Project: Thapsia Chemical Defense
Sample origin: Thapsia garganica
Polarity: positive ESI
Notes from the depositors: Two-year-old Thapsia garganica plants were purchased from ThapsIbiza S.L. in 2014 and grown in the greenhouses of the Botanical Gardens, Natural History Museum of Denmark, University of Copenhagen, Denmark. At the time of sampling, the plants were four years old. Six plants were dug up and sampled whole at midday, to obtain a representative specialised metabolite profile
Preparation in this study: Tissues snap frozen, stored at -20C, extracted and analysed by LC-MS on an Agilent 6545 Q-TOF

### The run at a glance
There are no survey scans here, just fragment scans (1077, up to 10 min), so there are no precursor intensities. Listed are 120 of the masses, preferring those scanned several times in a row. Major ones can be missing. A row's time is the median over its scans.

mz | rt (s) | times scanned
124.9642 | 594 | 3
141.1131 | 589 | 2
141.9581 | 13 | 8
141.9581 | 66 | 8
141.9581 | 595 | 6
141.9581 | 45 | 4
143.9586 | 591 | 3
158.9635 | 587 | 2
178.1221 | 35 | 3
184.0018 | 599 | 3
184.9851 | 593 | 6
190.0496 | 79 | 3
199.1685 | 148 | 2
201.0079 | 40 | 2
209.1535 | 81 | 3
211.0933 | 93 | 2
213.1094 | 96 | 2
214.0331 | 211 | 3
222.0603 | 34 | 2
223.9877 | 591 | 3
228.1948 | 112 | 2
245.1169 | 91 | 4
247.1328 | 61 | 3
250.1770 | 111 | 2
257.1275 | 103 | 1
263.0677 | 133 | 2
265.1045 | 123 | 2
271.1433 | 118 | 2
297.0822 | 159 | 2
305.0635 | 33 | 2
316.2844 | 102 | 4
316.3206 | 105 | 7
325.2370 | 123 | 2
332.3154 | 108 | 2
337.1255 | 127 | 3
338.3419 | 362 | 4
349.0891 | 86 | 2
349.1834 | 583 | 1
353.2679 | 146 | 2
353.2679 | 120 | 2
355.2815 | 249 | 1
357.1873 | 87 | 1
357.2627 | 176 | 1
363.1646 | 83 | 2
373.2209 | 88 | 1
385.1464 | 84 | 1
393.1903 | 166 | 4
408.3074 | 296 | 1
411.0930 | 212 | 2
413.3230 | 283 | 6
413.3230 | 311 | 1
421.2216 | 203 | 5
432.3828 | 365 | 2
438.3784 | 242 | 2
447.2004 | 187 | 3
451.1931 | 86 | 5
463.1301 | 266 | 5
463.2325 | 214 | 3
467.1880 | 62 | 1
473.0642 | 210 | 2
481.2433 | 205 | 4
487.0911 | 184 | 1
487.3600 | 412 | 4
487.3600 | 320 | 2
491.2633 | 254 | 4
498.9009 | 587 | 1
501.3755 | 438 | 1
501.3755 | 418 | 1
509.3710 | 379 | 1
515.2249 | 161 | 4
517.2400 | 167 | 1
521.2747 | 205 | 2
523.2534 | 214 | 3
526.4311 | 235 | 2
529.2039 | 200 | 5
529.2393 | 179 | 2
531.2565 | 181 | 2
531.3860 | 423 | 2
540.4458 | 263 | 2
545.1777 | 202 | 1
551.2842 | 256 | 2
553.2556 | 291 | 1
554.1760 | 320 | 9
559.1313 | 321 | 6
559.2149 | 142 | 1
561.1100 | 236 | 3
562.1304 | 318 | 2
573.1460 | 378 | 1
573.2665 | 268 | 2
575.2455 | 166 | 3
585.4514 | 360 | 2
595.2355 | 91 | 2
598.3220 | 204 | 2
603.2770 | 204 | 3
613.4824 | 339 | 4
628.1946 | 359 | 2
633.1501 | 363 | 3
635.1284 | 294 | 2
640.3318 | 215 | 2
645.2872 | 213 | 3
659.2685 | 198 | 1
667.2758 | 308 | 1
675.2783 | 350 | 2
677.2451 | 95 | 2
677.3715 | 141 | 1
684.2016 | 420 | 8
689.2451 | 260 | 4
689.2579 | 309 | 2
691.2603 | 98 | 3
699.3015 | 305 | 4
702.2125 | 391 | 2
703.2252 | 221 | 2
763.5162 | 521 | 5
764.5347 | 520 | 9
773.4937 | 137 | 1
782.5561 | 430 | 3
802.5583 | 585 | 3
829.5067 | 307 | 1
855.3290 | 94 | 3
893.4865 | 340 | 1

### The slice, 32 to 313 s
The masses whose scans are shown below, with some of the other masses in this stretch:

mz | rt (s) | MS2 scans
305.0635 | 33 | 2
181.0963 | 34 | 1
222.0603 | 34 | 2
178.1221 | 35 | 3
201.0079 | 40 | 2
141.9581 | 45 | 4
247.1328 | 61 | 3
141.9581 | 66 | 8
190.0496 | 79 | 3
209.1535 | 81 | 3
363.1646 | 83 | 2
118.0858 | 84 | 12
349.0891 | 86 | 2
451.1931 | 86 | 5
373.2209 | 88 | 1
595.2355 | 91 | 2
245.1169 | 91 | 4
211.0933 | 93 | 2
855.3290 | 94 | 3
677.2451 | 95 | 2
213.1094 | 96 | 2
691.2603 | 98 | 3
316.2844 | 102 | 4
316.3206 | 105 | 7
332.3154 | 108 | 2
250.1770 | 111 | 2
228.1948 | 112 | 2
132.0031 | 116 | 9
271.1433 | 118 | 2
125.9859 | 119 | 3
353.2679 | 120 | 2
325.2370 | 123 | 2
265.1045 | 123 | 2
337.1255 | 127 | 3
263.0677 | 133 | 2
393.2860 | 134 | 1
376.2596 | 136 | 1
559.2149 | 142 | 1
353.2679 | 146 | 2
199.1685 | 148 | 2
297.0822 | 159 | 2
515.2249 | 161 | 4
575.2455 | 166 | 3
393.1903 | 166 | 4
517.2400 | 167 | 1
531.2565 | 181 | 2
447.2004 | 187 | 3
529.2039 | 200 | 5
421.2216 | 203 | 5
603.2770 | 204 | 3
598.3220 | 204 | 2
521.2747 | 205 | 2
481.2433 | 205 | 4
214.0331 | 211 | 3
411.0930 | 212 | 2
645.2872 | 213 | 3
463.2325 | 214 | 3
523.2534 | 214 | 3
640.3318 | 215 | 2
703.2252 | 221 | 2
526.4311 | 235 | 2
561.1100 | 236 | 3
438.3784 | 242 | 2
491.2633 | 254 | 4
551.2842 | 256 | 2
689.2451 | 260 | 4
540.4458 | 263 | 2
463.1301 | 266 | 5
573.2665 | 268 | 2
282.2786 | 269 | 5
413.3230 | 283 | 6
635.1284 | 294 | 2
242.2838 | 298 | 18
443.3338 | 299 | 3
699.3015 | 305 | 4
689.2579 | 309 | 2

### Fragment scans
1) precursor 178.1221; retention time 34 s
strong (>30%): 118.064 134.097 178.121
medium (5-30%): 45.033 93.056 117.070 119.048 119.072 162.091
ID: Ion C11H16NO+, likely [M+H]+ of C11H15NO; structure open.
Assigned peaks: 45.033 C2H5O+; 117.070 C9H9+ (loss of C2H7NO); 118.064 C8H8N+ (loss of C3H8O); 119.048 C8H7O+ (loss of C3H9N); 119.072 C8H9N+•; 134.097 C9H12N+ (loss of C2H4O); 162.091 C10H12NO+ (loss of CH4); 178.121 C11H16NO+ (precursor)

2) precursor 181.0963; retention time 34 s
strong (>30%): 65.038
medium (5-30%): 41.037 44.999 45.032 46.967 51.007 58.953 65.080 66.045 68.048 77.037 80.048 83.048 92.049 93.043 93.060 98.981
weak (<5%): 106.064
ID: The ion is C9H13N2O2+. Class: Benzene and substituted derivatives.
Assigned peaks: 45.032 C2H5O+; 65.038 C5H5+; 68.048 C4H6N+; 77.037 C6H5+; 80.048 C5H6N+; 92.049 C6H6N+ (loss of C3H7NO2); 93.043 C5H5N2+ (loss of C4H8O2); 106.064 C7H8N+ (loss of C2H5NO2)

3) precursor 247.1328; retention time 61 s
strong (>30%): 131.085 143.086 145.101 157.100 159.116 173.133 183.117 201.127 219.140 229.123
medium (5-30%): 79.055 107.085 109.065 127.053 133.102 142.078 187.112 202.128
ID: The ion is C15H19O3+.
Assigned peaks: 79.055 C6H7+; 107.085 C8H11+; 109.065 C7H9O+; 127.053 C10H7+; 131.085 C10H11+; 133.102 C10H13+; 142.078 C11H10+•; 145.101 C11H13+; 157.100 C12H13+ (loss of C3H6O3); 159.116 C12H15+ (loss of C3H4O3); 173.133 C13H17+ (loss of C2H2O3); 183.117 C14H15+ (loss of CH2O2 + H2O); 187.112 C13H15O+ (loss of C2H4O2); 201.127 C14H17O+ (loss of CH2O2); 229.123 C15H17O2+ (loss of H2O)

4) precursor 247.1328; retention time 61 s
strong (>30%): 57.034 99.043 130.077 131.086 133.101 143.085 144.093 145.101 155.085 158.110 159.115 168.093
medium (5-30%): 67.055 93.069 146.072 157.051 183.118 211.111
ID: Ion C15H19O3+, likely [M+H]+ of C15H18O3; structure open.
Assigned peaks: 57.034 C3H5O+; 67.055 C5H7+; 93.069 C7H9+; 99.043 C5H7O2+; 130.077 C10H10+•; 131.086 C10H11+; 133.101 C10H13+; 143.085 C11H11+; 144.093 C11H12+•; 145.101 C11H13+; 146.072 C10H10O+•; 155.085 C12H11+ (loss of C3H8O3); 158.110 C12H14+•; 159.115 C12H15+ (loss of C3H4O3); 168.093 C13H12+•; 211.111 C15H15O+ (loss of 2 H2O)
Possible structures for C15H18O3 [M+H]+ (probability): 6% Leucodin, CC1=CC(=O)C2=C(C)CCC3C(C)C(=O)OC3C12; 4% CC1=CC(C)=C2C1C(=O)CCC1C(C)C(=O)OC21; 3% CC1=CC(=O)C2C(C)C(=O)OC2C2C(C)=CCC12; 87% something else

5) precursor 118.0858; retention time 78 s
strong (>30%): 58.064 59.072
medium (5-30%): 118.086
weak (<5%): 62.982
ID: The ion is C5H12NO2+. Class: Carboxylic acids and derivatives.
Assigned peaks: 58.064 C3H8N+ (loss of C2H4O2); 118.086 C5H12NO2+ (precursor)

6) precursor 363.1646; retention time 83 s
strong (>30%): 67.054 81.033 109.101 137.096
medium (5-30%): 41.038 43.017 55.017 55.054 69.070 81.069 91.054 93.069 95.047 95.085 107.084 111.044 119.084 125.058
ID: Ion C16H27O9+, likely [M+H]+ of C16H26O9; structure open.
Assigned peaks: 41.038 C3H5+; 43.017 C2H3O+; 55.017 C3H3O+; 55.054 C4H7+; 67.054 C5H7+; 69.070 C5H9+; 81.033 C5H5O+; 81.069 C6H9+; 91.054 C7H7+; 93.069 C7H9+; 95.085 C7H11+; 109.101 C8H13+; 111.044 C6H7O2+; 119.084 C9H11+; 125.058 C7H9O2+; 137.096 C9H13O+

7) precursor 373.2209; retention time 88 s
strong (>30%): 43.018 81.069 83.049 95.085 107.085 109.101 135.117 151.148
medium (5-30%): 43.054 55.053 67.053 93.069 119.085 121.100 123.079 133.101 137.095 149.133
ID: Ion C19H33O7+, likely [M+H]+ of C19H32O7; structure open. Class: Fatty Acyls.
Assigned peaks: 43.018 C2H3O+; 43.054 C3H7+; 55.053 C4H7+; 67.053 C5H7+; 81.069 C6H9+; 83.049 C5H7O+; 93.069 C7H9+; 95.085 C7H11+; 107.085 C8H11+; 109.101 C8H13+; 119.085 C9H11+; 121.100 C9H13+; 123.079 C8H11O+; 133.101 C10H13+; 135.117 C10H15+; 137.095 C9H13O+; 149.133 C11H17+; 151.148 C11H19+

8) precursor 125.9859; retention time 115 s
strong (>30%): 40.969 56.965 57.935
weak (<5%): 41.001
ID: Reads as inorganic or metal-containing ion.

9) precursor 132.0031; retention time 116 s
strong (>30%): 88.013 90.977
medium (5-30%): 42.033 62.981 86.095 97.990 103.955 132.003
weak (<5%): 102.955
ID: Probably not a sample metabolite as such: salt cluster ion, C3H4NO2Na2+. A better scan would help confirm this.

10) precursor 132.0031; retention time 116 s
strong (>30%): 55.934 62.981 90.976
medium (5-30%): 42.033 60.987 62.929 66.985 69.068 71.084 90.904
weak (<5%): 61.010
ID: Reads as inorganic or metal-containing ion.

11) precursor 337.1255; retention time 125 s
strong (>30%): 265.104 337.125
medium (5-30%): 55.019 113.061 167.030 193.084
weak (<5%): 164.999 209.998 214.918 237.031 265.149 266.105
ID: Ion C15H22NaO7+, likely [M+Na]+ of C15H22O7; structure open.
Assigned peaks: 55.019 C3H3O+; 167.030 C6H8NaO4+; 193.084 C9H14NaO3+; 265.104 C12H18NaO5+ (loss of C3H4O2); 337.125 C15H22NaO7+ (precursor)

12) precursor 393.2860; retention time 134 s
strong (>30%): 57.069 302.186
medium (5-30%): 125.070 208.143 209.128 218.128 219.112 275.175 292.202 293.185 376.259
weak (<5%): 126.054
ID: The ion is C21H37N4O3+.
Assigned peaks: 57.069 C4H9+; 125.070 C6H9N2O+; 126.054 C6H8NO2+; 208.143 C11H18N3O+; 209.128 C11H17N2O2+; 218.128 C12H16N3O+; 219.112 C12H15N2O2+; 275.175 C16H23N2O2+; 292.202 C16H26N3O2+; 293.185 C16H25N2O3+; 302.186 C19H26O3+•; 376.259 C21H34N3O3+ (loss of NH3)

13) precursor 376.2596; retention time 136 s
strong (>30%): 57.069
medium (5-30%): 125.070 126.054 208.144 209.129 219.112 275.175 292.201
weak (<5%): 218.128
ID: [M+H]+ of C21H33N3O3, probably CC(C)(C)C(=O)Nc1cc(NC(=O)C(C)(C)C)cc(NC(=O)C(C)(C)C)c1. Class: Benzene and substituted derivatives.
Assigned peaks: 57.069 C4H9+ (*C(C)(C)C); 125.070 C6H9N2O+; 126.054 C6H8NO2+; 208.144 C11H18N3O+; 209.129 C11H17N2O2+; 218.128 C12H16N3O+; 219.112 C12H15N2O2+; 275.175 C16H23N2O2+ (*c1cc(NC(=O)C(C)(C)C)cc(NC(=O)C(C)(C)C)c1); 292.201 C16H26N3O2+ (*Nc1cc(NC(=O)C(C)(C)C)cc(NC(=O)C(C)(C)C)c1)
Possible structures for C21H33N3O3 [M+H]+ (probability): 72% CC(C)(C)C(=O)Nc1cc(NC(=O)C(C)(C)C)cc(NC(=O)C(C)(C)C)c1; 28% something else

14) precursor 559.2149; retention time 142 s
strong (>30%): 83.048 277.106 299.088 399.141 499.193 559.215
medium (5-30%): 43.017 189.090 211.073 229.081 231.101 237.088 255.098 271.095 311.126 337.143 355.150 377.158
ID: Ion C27H36NaO11+, likely [M+Na]+ of C27H36O11; structure open. Class: Carboxylic acids and derivatives.
Assigned peaks: 43.017 C2H3O+; 83.048 C5H7O+; 189.090 C12H13O2+; 231.101 C14H15O3+; 237.088 C14H14NaO2+; 255.098 C14H16NaO3+; 299.088 C15H16NaO5+; 337.143 C21H21O4+; 499.193 C25H32NaO9+ (loss of C2H4O2); 559.215 C27H36NaO11+ (precursor)

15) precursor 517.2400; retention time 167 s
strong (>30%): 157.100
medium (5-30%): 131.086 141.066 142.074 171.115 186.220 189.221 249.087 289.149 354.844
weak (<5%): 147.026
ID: Ion C26H38NaO9+, likely [M+Na]+ of C26H38O9; structure open. Class: Prenol lipids. Another ion of the same compound would help confirm this.
Assigned peaks: 147.026 C3H8NaO5+; 157.100 C12H13+; 171.115 C13H15+; 249.087 C15H14NaO2+

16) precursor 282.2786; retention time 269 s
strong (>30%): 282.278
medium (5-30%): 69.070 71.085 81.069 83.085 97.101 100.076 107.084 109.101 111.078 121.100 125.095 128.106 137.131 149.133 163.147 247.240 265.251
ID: Level 3: C18H35NO | [M+H]+ | FA 18:1 amide or isomer. The chain is known only by its carbons and double bonds.
Assigned peaks: 69.070 C5H9+; 71.085 C5H11+; 81.069 C6H9+; 83.085 C6H11+; 97.101 C7H13+; 100.076 C5H10NO+; 107.084 C8H11+; 109.101 C8H13+; 121.100 C9H13+; 125.095 C8H13O+; 128.106 C7H14NO+; 137.131 C10H17+; 149.133 C11H17+; 247.240 C18H31+ (loss of H2O + NH3); 265.251 C18H33O+ (loss of NH3); 282.278 C18H36NO+ (precursor)

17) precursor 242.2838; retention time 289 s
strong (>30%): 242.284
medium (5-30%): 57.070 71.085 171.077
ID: The ion is C16H36N+. Class: Organonitrogen compounds.
Assigned peaks: 57.070 C4H9+; 71.085 C5H11+; 242.284 C16H36N+ (precursor)

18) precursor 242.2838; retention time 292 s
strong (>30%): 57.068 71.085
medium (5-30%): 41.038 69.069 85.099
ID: The ion is C16H36N+.
Assigned peaks: 41.038 C3H5+; 69.069 C5H9+; 71.085 C5H11+

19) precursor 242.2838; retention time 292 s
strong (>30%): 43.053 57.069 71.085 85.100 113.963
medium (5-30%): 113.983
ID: The ion is C16H36N+.
Assigned peaks: 43.053 C3H7+; 57.069 C4H9+; 71.085 C5H11+; 85.100 C6H13+

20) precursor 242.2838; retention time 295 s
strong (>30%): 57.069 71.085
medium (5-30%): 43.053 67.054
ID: The ion is C16H36N+. Class: Organonitrogen compounds.
Assigned peaks: 43.053 C3H7+; 57.069 C4H9+; 71.085 C5H11+

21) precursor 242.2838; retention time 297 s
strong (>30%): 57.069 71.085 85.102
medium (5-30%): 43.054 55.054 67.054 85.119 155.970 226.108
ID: The ion is C16H36N+. Class: Organonitrogen compounds.
Assigned peaks: 43.054 C3H7+; 55.054 C4H7+; 57.069 C4H9+; 71.085 C5H11+; 85.102 C6H13+

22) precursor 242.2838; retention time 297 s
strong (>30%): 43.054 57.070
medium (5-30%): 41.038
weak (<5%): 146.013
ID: The ion is C16H36N+. Class: Organonitrogen compounds.
Assigned peaks: 41.038 C3H5+; 43.054 C3H7+; 57.070 C4H9+

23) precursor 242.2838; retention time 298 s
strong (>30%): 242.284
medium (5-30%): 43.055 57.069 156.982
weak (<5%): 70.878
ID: The ion is C16H36N+. Class: Organonitrogen compounds.
Assigned peaks: 43.055 C3H7+; 57.069 C4H9+; 242.284 C16H36N+ (precursor)

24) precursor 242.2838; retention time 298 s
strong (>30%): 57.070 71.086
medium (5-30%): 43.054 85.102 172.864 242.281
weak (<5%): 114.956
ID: The ion is C16H36N+. Class: Organonitrogen compounds.
Assigned peaks: 43.054 C3H7+; 57.070 C4H9+; 71.086 C5H11+; 85.102 C6H13+; 242.281 C16H36N+ (precursor)

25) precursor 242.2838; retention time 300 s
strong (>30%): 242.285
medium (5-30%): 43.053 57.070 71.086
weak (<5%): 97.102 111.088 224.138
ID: The ion is C16H36N+. Class: Organonitrogen compounds.
Assigned peaks: 43.053 C3H7+; 57.070 C4H9+; 71.086 C5H11+; 242.285 C16H36N+ (precursor)

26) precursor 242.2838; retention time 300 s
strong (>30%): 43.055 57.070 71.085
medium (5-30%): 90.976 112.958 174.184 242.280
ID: The ion is C16H36N+. Class: Organonitrogen compounds.
Assigned peaks: 43.055 C3H7+; 57.070 C4H9+; 71.085 C5H11+

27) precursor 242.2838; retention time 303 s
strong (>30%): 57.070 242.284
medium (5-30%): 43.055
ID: The ion is C16H36N+. Class: Organonitrogen compounds.
Assigned peaks: 43.055 C3H7+; 57.070 C4H9+; 242.284 C16H36N+ (precursor)

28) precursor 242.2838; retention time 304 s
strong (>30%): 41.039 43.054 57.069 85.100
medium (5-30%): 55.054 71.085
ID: The ion is C16H36N+. Class: Organonitrogen compounds.
Assigned peaks: 41.039 C3H5+; 43.054 C3H7+; 55.054 C4H7+; 57.069 C4H9+; 71.085 C5H11+; 85.100 C6H13+

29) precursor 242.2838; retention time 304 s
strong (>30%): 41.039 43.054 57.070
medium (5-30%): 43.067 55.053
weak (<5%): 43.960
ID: The ion is C16H36N+. Class: Organonitrogen compounds.
Assigned peaks: 41.039 C3H5+; 43.054 C3H7+; 55.053 C4H7+; 57.070 C4H9+

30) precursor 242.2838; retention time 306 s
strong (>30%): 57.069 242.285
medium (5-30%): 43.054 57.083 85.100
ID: The ion is C16H36N+. Class: Organonitrogen compounds.
Assigned peaks: 43.054 C3H7+; 57.069 C4H9+; 85.100 C6H13+; 242.285 C16H36N+ (precursor)

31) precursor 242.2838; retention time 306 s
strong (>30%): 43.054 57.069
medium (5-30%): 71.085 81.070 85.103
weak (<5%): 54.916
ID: The ion is C16H36N+.
Assigned peaks: 43.054 C3H7+; 57.069 C4H9+; 71.085 C5H11+

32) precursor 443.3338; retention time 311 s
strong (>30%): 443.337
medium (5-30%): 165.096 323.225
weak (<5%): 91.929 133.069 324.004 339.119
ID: Ion formula probably C23H48NaO6+. A better scan would help confirm this.

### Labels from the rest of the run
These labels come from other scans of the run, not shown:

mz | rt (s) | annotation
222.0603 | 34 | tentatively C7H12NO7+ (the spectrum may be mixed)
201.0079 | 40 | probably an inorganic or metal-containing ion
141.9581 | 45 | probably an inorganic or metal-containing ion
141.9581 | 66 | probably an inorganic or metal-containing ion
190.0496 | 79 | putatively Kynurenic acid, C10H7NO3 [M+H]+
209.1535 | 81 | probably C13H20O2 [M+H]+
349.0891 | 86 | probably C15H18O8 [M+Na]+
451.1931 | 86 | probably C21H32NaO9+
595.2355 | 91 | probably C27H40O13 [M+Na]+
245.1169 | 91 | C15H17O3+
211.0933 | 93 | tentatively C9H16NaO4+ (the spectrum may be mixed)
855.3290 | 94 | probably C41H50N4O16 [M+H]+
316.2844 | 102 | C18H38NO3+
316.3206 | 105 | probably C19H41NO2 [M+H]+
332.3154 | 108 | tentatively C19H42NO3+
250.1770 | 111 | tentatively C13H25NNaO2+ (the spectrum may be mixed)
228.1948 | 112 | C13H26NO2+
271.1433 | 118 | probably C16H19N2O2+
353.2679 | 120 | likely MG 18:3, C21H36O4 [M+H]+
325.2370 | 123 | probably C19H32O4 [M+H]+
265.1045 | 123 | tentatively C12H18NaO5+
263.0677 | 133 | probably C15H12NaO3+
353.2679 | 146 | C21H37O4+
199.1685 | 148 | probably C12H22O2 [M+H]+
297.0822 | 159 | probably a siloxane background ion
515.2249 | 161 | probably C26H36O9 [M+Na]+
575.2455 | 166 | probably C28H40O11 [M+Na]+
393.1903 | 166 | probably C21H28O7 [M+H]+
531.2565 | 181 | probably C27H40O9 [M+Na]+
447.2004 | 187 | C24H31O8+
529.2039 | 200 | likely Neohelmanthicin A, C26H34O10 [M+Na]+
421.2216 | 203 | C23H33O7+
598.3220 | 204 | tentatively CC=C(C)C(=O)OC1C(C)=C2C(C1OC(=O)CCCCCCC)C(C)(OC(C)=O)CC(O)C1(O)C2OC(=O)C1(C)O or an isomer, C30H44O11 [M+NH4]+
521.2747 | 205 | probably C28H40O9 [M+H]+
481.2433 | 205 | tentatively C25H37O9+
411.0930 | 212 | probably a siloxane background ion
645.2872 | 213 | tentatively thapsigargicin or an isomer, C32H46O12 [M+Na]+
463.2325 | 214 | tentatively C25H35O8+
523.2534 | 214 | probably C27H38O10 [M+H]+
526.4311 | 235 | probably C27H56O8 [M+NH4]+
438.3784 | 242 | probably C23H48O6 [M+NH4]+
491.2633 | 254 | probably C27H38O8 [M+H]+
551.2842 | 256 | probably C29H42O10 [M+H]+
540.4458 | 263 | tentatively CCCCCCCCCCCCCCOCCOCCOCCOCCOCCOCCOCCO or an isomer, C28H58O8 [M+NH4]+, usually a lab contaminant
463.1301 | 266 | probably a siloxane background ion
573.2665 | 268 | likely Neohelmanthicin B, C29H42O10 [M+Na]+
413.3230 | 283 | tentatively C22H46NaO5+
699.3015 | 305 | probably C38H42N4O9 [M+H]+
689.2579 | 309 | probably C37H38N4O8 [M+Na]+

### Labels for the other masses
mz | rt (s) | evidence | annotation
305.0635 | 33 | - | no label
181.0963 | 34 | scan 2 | C9H13N2O2+
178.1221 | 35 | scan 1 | probably C11H15NO [M+H]+
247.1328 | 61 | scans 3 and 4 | probably C15H18O3 [M+H]+
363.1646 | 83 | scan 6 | probably C16H26O9 [M+H]+
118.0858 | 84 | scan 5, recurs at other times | C5H12NO2+ (perhaps background, or a peak's tail)
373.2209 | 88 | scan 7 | probably C19H32O7 [M+H]+
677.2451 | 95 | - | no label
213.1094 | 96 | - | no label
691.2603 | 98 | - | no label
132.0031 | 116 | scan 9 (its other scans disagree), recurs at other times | probably a salt cluster ion (perhaps background, or a peak's tail)
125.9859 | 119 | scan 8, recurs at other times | probably an inorganic or metal-containing ion (perhaps background, or a peak's tail)
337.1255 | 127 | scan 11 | probably C15H22O7 [M+Na]+
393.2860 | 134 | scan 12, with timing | probably [M+NH4]+ of the molecule that gives 376.2596 (C21H33N3O3), usually a lab contaminant
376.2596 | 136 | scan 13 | likely CC(C)(C)C(=O)Nc1cc(NC(=O)C(C)(C)C)cc(NC(=O)C(C)(C)C)c1, C21H33N3O3 [M+H]+, usually a lab contaminant
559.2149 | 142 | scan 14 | probably C27H36O11 [M+Na]+
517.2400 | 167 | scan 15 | probably C26H38O9 [M+Na]+
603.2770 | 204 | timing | probably [M+Na]+ of the molecule that gives 598.3220 (C30H44O11)
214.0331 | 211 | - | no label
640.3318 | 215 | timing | probably [M+NH4]+ of the molecule that gives 645.2872 (tentatively thapsigargicin or an isomer)
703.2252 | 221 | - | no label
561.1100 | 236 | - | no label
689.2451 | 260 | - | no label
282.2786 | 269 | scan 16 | tentatively FA 18:1 amide or an isomer, C18H35NO [M+H]+, usually a lab contaminant
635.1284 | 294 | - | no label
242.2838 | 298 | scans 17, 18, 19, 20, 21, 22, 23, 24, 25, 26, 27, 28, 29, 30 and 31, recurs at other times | C16H36N+ (perhaps background, or a peak's tail)
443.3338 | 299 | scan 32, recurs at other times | tentatively C23H48NaO6+ (perhaps background, or a peak's tail)

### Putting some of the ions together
- At 136 s, 2 masses probably come from one molecule, likely CC(C)(C)C(=O)Nc1cc(NC(=O)C(C)(C)C)cc(NC(=O)C(C)(C)C)c1 (C21H33N3O3), usually a lab contaminant: 376.2596 [M+H]+ and 393.2860 [M+NH4]+.
- At 204 s, 2 masses probably come from one molecule, tentatively CC=C(C)C(=O)OC1C(C)=C2C(C1OC(=O)CCCCCCC)C(C)(OC(C)=O)CC(O)C1(O)C2OC(=O)C1(C)O or an isomer (C30H44O11): 598.3220 [M+NH4]+ and 603.2770 [M+Na]+.
- At 213 s, 2 masses probably come from one molecule, tentatively thapsigargicin or an isomer (C32H46O12): 645.2872 [M+Na]+ and 640.3318 [M+NH4]+.